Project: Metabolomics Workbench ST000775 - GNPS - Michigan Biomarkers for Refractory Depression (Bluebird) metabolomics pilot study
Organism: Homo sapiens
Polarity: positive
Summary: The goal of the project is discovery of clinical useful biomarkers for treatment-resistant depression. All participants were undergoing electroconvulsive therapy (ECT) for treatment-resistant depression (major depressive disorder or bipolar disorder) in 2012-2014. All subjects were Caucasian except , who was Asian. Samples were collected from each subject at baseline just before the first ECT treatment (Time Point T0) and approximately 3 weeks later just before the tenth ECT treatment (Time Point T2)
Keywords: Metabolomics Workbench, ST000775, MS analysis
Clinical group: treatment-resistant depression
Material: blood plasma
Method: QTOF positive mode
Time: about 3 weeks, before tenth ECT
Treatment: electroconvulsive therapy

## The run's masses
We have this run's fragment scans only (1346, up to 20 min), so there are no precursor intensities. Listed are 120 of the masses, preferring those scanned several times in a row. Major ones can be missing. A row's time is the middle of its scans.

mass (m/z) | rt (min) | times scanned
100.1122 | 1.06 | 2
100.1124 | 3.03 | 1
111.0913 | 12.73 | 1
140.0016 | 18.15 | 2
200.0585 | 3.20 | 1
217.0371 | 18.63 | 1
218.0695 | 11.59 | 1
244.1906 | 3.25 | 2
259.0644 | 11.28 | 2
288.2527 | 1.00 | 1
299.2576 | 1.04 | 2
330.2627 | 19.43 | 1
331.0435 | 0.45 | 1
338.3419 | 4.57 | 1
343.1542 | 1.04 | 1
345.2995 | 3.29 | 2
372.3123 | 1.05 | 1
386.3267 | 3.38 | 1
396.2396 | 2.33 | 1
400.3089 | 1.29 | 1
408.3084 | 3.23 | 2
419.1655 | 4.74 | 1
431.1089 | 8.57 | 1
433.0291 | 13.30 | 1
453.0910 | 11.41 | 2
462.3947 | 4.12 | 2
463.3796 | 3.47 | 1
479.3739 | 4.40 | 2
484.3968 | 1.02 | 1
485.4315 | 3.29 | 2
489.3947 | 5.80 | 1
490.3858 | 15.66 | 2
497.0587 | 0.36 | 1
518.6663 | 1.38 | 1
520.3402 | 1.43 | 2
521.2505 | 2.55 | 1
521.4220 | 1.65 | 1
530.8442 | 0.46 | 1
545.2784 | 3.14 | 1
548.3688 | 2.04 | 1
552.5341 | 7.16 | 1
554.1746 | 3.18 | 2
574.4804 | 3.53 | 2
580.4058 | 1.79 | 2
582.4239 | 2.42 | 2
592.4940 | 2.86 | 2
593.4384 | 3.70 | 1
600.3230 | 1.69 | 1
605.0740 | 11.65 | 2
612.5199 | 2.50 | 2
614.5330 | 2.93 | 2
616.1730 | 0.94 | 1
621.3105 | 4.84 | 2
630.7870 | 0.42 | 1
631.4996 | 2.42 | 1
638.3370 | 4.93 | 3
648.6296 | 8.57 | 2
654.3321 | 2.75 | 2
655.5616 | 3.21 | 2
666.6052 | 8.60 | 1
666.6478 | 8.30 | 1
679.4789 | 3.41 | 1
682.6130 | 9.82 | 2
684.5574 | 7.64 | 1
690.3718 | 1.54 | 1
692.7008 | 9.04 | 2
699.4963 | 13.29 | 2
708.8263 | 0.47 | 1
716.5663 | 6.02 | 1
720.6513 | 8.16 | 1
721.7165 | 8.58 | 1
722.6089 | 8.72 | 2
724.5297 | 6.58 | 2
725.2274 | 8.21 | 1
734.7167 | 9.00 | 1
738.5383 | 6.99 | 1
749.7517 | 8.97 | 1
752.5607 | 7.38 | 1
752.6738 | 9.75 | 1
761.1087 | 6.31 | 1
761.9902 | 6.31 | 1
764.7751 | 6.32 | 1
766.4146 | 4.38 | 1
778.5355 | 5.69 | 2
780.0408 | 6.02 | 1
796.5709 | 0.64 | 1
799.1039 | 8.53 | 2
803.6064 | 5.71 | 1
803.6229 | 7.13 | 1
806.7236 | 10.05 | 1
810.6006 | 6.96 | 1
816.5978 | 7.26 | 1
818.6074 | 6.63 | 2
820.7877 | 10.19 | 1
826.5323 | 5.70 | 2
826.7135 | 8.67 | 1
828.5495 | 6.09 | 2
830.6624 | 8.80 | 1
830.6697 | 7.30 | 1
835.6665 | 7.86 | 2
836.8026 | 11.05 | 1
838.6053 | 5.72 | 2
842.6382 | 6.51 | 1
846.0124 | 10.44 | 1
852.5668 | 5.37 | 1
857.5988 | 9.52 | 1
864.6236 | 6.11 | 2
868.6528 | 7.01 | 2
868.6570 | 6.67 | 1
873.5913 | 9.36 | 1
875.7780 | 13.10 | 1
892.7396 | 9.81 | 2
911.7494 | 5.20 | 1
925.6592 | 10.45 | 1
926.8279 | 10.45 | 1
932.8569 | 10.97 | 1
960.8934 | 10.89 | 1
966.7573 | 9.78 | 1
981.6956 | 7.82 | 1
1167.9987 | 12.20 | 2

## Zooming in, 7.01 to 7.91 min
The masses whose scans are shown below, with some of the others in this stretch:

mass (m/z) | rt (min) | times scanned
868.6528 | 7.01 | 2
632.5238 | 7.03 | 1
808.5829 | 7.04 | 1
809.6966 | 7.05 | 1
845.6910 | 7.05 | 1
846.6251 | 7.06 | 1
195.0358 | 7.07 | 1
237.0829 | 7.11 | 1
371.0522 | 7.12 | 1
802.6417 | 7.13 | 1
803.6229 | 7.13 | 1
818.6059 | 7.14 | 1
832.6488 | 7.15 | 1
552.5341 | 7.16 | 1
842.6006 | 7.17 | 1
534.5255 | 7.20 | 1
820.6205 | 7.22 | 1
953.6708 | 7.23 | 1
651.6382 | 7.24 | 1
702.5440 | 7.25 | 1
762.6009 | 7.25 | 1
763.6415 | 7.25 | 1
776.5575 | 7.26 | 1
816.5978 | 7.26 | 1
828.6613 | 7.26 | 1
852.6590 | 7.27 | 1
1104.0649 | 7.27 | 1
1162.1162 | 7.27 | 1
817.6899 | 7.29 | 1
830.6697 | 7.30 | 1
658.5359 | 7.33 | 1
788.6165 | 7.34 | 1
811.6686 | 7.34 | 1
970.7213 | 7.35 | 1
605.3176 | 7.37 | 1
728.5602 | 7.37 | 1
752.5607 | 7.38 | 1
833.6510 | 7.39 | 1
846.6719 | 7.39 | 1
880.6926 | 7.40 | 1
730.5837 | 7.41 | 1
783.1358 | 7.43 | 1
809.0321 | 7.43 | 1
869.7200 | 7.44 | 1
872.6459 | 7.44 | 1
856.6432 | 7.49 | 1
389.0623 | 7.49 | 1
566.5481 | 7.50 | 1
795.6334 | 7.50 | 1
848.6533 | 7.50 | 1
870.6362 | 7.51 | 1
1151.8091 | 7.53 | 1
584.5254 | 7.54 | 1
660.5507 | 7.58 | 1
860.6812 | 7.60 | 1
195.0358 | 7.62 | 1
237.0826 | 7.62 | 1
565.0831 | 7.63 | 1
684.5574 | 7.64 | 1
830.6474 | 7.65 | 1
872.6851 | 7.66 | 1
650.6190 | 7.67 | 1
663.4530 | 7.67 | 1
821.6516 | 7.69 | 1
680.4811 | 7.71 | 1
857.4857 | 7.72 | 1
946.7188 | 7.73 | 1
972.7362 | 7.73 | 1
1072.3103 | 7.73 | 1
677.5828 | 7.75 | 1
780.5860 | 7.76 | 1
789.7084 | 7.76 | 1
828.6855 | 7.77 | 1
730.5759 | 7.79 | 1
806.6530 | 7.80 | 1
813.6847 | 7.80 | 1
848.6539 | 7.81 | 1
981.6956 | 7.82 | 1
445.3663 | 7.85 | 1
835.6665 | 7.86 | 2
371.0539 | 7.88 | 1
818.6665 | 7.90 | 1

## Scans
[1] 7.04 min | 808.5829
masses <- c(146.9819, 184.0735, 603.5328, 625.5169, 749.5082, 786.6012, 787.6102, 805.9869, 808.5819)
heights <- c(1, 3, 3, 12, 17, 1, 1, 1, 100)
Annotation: Best ion formula, uncertain: C44H84NNaO8P+. Confidence 0.64. Likely class: Glycerophospholipids.
Peak assignments:
- 146.9819 = C2H5NaO4P+
- 749.5082 = C41H75NaO8P+
- 808.5819 = C44H84NNaO8P+ precursor

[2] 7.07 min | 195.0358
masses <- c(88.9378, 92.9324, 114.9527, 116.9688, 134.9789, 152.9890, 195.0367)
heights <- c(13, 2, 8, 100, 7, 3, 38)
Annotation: Likely inorganic or metal-containing ion. Confidence 0.80.

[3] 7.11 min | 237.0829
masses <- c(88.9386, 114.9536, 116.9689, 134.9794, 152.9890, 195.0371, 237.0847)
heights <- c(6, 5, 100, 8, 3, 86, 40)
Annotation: Likely inorganic or metal-containing ion. Confidence 0.93.

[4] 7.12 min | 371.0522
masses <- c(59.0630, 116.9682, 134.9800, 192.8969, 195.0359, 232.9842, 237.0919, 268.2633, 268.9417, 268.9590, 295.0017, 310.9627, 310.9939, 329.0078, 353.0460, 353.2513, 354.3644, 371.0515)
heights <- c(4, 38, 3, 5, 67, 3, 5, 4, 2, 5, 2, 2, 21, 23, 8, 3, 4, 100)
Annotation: Likely metal adduct ion. This scan alone may not settle the call. Confidence 0.68.

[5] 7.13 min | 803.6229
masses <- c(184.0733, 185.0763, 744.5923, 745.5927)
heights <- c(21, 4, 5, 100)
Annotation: Best ion formula, uncertain: C44H88N2O8P+. Confidence 0.70.
Peak assignments:
- 184.0733 = C5H15NO4P+
- 744.5923 = C42H83NO7P+
- 745.5927 = C41H82N2O7P+

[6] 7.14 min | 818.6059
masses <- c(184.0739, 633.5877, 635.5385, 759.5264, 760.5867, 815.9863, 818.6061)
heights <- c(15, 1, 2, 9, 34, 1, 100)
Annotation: Best ion formula, uncertain: C48H85NO7P+.

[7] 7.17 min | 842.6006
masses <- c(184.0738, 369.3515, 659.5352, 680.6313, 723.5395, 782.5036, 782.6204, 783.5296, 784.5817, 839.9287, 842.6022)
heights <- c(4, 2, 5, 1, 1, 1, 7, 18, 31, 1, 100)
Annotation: Tentatively the lipid PC O-40:6 (C48H86NO7P, [M+Na]+). This ion alone may not settle the call. Confidence 0.69.
Peak assignments:
- 783.5296 = C45H77NaO7P+
- 842.6022 = C48H86NNaO7P+ precursor

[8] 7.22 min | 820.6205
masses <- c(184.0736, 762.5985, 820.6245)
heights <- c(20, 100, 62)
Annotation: Elutes with scan 7, and together they fit one molecule, C48H86NO7P, as [M+Na]+ there and [M+H]+ here. Likely the lipid PC O-40:6 (C48H86NO7P, [M+H]+). Confidence 0.81.
Peak assignments:
- 184.0736 = C5H15NO4P+
- 762.5985 = C46H83O6P+•
- 820.6245 = C48H87NO7P+ precursor

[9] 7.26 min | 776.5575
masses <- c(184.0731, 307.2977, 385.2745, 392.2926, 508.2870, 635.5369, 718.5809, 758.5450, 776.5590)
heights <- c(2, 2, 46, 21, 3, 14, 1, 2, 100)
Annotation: Tentatively the lipid PE O-40:7 (C45H78NO7P, [M+H]+). Confidence 0.51.
Peak assignments:
- 184.0731 = C5H15NO4P+
- 392.2926 = C20H43NO4P+
- 508.2870 = C27H43NO6P+
- 776.5590 = C45H79NO7P+ precursor

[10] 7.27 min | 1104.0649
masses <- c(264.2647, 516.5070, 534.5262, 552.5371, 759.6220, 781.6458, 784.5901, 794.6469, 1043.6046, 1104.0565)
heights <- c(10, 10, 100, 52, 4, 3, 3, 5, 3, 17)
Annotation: Best ion formula, uncertain: C70H139N2O6+. Much of the strong signal is not assigned to this ion.

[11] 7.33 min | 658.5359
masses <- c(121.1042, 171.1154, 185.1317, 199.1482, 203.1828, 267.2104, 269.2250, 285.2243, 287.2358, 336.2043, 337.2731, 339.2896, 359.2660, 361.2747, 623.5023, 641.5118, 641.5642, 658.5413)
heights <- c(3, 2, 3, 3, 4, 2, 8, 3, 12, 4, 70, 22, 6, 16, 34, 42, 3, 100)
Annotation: Best ion formula, uncertain: C41H72NO5+.
Peak assignments:
- 199.1482 = C15H19+
- 337.2731 = C21H37O3+
- 339.2896 = C21H39O3+
- 361.2747 = C23H37O3+
- 623.5023 = C41H67O4+
- 658.5413 = C41H72NO5+ precursor

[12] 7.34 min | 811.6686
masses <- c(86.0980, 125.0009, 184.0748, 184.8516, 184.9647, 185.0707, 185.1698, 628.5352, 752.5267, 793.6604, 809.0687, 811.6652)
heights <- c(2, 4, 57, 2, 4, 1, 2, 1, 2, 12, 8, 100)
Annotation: sphingomyelin; SM 42:3;O2; C47H91N2O6P; [M+H]+.
Peak assignments:
- 125.0009 = C2H6O4P+
- 184.0748 = C5H15NO4P+
- 793.6604 = C47H90N2O5P+
- 811.6652 = C47H92N2O6P+ precursor

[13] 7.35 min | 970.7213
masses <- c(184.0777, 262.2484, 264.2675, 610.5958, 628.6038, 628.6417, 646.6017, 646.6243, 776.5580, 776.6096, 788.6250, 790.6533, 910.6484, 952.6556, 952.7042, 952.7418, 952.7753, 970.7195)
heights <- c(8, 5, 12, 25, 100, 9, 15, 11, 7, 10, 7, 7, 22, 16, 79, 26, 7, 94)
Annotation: Likely the lipid Hex2Cer 42:3;O2 (C54H99NO13, [M+H]+).

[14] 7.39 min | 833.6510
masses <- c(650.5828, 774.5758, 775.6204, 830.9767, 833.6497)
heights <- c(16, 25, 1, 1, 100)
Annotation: Elutes with scan 12, and together they fit one molecule, C47H91N2O6P, as [M+H]+ there and [M+Na]+ here. Likely the lipid SM 42:3;O2 (C47H91N2O6P, [M+Na]+). Confidence 0.82.
Peak assignments:
- 774.5758 = C44H82NNaO6P+
- 833.6497 = C47H91N2NaO6P+ precursor

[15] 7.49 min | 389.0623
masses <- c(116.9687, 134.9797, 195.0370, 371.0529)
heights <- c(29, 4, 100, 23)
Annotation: The ion at 195.0370 would be the monomer if this is a proton-bound dimer. Candidate ion formulas, none certain: C15H15F2N2O6S+, score 0.15. Losses from the precursor: H2O to 371.0529.

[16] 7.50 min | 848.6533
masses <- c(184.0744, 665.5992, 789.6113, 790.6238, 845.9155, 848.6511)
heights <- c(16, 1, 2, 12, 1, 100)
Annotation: [M+H]+ of PC O-42:6, C50H90NO7P (rule-based lipid annotation).
Peak assignments:
- 184.0744 = C5H15NO4P+
- 789.6113 = C47H84NO6P+•
- 790.6238 = C48H87O6P+•
- 848.6511 = C50H91NO7P+ precursor

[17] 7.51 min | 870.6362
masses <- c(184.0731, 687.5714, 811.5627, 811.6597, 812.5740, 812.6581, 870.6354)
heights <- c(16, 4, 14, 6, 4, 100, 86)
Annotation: Appears at about the same time as scan 16, and the two masses fit one molecule, C50H90NO7P, as [M+H]+ there and [M+Na]+ here. The ion is then C50H90NNaO7P+.

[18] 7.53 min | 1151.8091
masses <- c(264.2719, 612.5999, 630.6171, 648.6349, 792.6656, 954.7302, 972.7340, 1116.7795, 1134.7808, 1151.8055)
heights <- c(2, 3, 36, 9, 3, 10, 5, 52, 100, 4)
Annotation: Ion formula C60H115N2O18+; adduct and structure open.

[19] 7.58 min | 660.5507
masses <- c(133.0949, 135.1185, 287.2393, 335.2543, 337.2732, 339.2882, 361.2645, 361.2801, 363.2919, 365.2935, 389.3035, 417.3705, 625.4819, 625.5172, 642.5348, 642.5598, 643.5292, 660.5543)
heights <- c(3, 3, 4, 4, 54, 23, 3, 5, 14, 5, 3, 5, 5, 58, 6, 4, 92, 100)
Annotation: Losses from the precursor: NH3 to 643.5292, H2O + NH3 to 625.5172.

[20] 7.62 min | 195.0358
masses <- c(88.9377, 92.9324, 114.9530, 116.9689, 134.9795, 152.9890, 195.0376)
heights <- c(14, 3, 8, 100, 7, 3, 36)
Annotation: Likely inorganic or metal-containing ion. Confidence 0.80.

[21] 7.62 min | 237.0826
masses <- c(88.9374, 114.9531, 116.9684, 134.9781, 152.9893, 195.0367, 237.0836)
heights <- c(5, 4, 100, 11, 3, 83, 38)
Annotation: Likely inorganic or metal-containing ion. Confidence 0.93.

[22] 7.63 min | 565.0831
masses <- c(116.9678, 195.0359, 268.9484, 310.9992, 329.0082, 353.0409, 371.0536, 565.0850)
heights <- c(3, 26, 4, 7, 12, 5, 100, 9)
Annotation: Candidate ion formulas, none certain: C16H27N2O16P2+, score 0.21; C27H22N2O8PS+, score 0.13.

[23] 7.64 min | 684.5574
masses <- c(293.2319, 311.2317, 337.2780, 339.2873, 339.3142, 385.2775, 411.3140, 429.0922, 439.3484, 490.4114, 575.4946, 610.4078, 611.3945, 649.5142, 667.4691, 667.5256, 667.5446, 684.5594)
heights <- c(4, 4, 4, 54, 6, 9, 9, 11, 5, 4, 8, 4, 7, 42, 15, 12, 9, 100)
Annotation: Ion formula C43H74NO5+; adduct and structure open. This scan alone may not settle the call.

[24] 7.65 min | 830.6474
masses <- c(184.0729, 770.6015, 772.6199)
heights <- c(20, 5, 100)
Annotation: Tentatively the lipid HexCer 42:3;O2 (C48H89NO8, [M+Na]+). This ion alone may not settle the call. Confidence 0.52.

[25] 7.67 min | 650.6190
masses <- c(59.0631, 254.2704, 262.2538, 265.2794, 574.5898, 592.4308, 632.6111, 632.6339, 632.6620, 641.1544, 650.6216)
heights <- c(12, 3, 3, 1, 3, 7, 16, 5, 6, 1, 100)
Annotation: Likely inorganic or metal-containing ion. This scan alone may not settle the call. Confidence 0.76.

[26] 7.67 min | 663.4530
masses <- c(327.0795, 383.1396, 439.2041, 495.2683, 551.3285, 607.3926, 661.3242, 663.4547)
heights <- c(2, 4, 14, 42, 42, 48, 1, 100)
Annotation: [M+H]+, C42H63O4P, CC(C)(C)c1ccc(OP(=O)(Oc2ccc(C(C)(C)C)cc2C(C)(C)C)Oc2ccc(C(C)(C)C)cc2C(C)(C)C)c(C(C)(C)C)c1, Tris(2,4-di-tert-butylphenyl)phosphate [level 2]. (Organic acids and derivatives > Organic phosphoric acids and derivatives).
Peak assignments:
- 439.2041 = C26H32O4P+
- 495.2683 = C30H40O4P+
- 551.3285 = C34H48O4P+
- 607.3926 = C38H56O4P+
- 663.4547 = C42H64O4P+ precursor

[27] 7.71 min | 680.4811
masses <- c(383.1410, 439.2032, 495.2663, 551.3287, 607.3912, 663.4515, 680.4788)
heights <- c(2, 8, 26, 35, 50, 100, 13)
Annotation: Appears at about the same time as scan 26, and the two masses fit one molecule, C42H63O4P, as [M+H]+ there and [M+NH4]+ here. The ion is then C42H67NO4P+.
Peak assignments:
- 439.2032 = C26H32O4P+
- 495.2663 = C30H40O4P+
- 551.3287 = C34H48O4P+
- 607.3912 = C38H56O4P+
- 680.4788 = C42H67NO4P+ precursor

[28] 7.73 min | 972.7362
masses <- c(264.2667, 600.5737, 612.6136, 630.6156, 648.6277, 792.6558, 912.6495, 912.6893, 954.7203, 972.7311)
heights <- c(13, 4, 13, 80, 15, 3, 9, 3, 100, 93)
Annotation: Ion formula C54H102NO13+; adduct and structure open. This scan alone may not settle the call.

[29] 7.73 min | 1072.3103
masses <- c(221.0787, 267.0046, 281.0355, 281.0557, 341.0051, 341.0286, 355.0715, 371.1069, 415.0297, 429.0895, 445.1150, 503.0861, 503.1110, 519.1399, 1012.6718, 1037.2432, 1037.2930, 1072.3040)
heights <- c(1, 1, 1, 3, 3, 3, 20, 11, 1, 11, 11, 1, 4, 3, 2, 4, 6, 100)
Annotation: Likely siloxane background ion. Confidence 0.95.

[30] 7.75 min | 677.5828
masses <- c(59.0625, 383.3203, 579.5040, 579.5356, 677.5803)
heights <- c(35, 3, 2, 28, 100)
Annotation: Ion formula C41H77N2O5+; adduct and structure open. This ion alone may not settle the call.

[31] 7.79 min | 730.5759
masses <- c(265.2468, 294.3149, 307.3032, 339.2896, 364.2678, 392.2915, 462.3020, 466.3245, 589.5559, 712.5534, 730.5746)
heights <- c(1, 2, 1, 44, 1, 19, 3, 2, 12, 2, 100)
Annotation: Tentatively the lipid PE O-36:2 (C41H80NO7P, [M+H]+). Confidence 0.54.
Peak assignments:
- 294.3149 = C20H40N+
- 339.2896 = C21H39O3+
- 392.2915 = C20H43NO4P+
- 462.3020 = C23H45NO6P+
- 589.5559 = C39H73O3+
- 730.5746 = C41H81NO7P+ precursor

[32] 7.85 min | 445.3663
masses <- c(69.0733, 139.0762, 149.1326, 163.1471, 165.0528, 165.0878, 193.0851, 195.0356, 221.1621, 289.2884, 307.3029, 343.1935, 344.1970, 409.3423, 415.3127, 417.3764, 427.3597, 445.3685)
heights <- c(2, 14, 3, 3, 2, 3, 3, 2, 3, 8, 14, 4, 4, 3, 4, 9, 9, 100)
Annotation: Losses from the precursor: H2O to 427.3597. By mass alone: 149.1326 C11H17+.

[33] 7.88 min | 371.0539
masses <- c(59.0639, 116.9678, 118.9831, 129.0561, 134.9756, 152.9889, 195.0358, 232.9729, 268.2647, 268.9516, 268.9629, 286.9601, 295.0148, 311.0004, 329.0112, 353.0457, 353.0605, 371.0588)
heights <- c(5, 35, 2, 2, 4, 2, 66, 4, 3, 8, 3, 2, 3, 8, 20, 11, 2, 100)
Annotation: Likely metal adduct ion. Confidence 0.78.

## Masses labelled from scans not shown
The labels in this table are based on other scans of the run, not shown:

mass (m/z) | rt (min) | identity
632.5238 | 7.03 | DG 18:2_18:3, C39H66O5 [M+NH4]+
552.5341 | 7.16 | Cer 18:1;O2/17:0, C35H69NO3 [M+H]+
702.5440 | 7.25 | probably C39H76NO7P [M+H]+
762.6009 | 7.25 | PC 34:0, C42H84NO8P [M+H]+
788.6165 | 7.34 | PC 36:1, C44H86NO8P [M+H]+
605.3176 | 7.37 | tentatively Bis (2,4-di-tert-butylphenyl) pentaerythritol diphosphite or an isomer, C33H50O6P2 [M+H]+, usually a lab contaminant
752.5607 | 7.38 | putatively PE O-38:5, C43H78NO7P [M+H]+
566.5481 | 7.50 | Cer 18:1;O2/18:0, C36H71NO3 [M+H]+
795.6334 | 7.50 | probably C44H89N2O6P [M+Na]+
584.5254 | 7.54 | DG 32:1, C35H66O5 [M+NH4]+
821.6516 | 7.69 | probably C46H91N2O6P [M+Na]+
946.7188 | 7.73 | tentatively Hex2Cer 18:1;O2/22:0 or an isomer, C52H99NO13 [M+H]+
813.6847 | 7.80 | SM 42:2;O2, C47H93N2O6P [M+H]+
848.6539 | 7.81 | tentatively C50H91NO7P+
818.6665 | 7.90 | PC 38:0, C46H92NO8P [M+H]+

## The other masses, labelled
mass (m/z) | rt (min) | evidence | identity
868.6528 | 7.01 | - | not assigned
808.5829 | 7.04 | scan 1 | tentatively C44H84NNaO8P+
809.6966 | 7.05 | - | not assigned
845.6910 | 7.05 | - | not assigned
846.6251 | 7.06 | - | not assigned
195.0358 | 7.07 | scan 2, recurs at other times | probably an inorganic or metal-containing ion (perhaps background, or a peak's tail)
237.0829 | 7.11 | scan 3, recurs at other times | probably an inorganic or metal-containing ion (perhaps background, or a peak's tail)
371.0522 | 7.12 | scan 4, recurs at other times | probably a metal adduct ion (perhaps background, or a peak's tail)
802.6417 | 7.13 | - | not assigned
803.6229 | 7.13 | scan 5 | tentatively C44H88N2O8P+
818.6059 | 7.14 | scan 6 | tentatively C48H85NO7P+
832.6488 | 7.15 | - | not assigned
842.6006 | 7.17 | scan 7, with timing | probably [M+Na]+ of the molecule that gives 820.6205 (likely PC O-40:6)
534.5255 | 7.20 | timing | probably [M+H-H2O]+ of the molecule that gives 552.5341 (Cer 18:1;O2/17:0)
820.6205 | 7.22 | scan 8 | likely PC O-40:6, C48H86NO7P [M+H]+
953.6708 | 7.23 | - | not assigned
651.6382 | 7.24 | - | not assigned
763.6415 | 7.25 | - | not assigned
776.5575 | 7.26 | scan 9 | tentatively PE O-40:7, C45H78NO7P [M+H]+
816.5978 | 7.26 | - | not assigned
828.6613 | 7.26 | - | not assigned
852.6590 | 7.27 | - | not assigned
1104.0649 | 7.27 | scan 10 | tentatively C70H139N2O6+ (the spectrum may be mixed)
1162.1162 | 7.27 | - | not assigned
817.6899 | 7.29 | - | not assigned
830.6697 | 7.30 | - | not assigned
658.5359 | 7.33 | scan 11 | tentatively C41H72NO5+
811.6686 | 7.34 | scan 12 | SM 42:3;O2, C47H91N2O6P [M+H]+
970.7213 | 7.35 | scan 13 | likely Hex2Cer 42:3;O2, C54H99NO13 [M+H]+
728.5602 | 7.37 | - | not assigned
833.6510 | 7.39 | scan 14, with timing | probably [M+Na]+ of the molecule that gives 811.6686 (SM 42:3;O2)
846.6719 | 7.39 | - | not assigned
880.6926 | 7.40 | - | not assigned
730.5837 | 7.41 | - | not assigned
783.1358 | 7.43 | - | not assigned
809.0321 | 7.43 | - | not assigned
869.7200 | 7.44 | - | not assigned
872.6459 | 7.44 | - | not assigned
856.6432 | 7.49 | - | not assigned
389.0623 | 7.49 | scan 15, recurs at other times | not assigned (perhaps background, or a peak's tail)
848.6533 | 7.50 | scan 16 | PC O-42:6, C50H90NO7P [M+H]+
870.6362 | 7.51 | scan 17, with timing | probably [M+Na]+ of the molecule that gives 848.6533 (PC O-42:6)
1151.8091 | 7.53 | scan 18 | probably C60H115N2O18+
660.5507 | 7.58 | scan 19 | not assigned
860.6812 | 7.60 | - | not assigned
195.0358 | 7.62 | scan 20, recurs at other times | probably an inorganic or metal-containing ion (perhaps background, or a peak's tail)
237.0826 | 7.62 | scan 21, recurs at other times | probably an inorganic or metal-containing ion (perhaps background, or a peak's tail)
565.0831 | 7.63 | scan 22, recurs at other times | not assigned (perhaps background, or a peak's tail)
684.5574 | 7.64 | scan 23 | probably C43H74NO5+
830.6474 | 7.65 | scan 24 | tentatively HexCer 42:3;O2, C48H89NO8 [M+Na]+
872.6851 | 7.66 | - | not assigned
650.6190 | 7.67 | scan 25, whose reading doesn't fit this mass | not assigned
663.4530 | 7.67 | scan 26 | putatively Tris(2,4-di-tert-butylphenyl)phosphate, C42H63O4P [M+H]+, usually a lab contaminant
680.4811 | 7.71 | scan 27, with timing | probably [M+NH4]+ of the molecule that gives 663.4530 (putatively Tris(2,4-di-tert-butylphenyl)phosphate), usually a lab contaminant
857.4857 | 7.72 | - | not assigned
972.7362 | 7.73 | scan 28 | probably C54H102NO13+
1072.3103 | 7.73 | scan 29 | probably a siloxane background ion
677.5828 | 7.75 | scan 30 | probably C41H77N2O5+
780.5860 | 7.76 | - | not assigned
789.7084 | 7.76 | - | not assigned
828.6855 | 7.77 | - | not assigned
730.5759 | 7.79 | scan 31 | tentatively PE O-36:2, C41H80NO7P [M+H]+
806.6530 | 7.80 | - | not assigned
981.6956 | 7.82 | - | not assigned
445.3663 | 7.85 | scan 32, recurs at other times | not assigned (perhaps background, or a peak's tail)
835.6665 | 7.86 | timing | probably [M+Na]+ of the molecule that gives 813.6847 (SM 42:2;O2)
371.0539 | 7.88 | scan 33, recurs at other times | probably a metal adduct ion (perhaps background, or a peak's tail)

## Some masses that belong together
- At 7.16 min, 2 masses probably come from one molecule, Cer 18:1;O2/17:0 (C35H69NO3): 552.5341 [M+H]+ and 534.5255 [M+H-H2O]+.
- At 7.22 min, 2 masses probably come from one molecule, likely PC O-40:6 (C48H86NO7P): 820.6205 [M+H]+ and 842.6006 [M+Na]+.
- At 7.34 min, 2 masses probably come from one molecule, SM 42:3;O2 (C47H91N2O6P): 811.6686 [M+H]+ and 833.6510 [M+Na]+.
- At 7.50 min, 2 masses probably come from one molecule, PC O-42:6 (C50H90NO7P): 848.6533 [M+H]+ and 870.6362 [M+Na]+.
- At 7.67 min, 2 masses probably come from one molecule, putatively Tris(2,4-di-tert-butylphenyl)phosphate (C42H63O4P), usually a lab contaminant: 663.4530 [M+H]+ and 680.4811 [M+NH4]+.
- At 7.80 min, 2 masses probably come from one molecule, SM 42:2;O2 (C47H93N2O6P): 813.6847 [M+H]+ and 835.6665 [M+Na]+.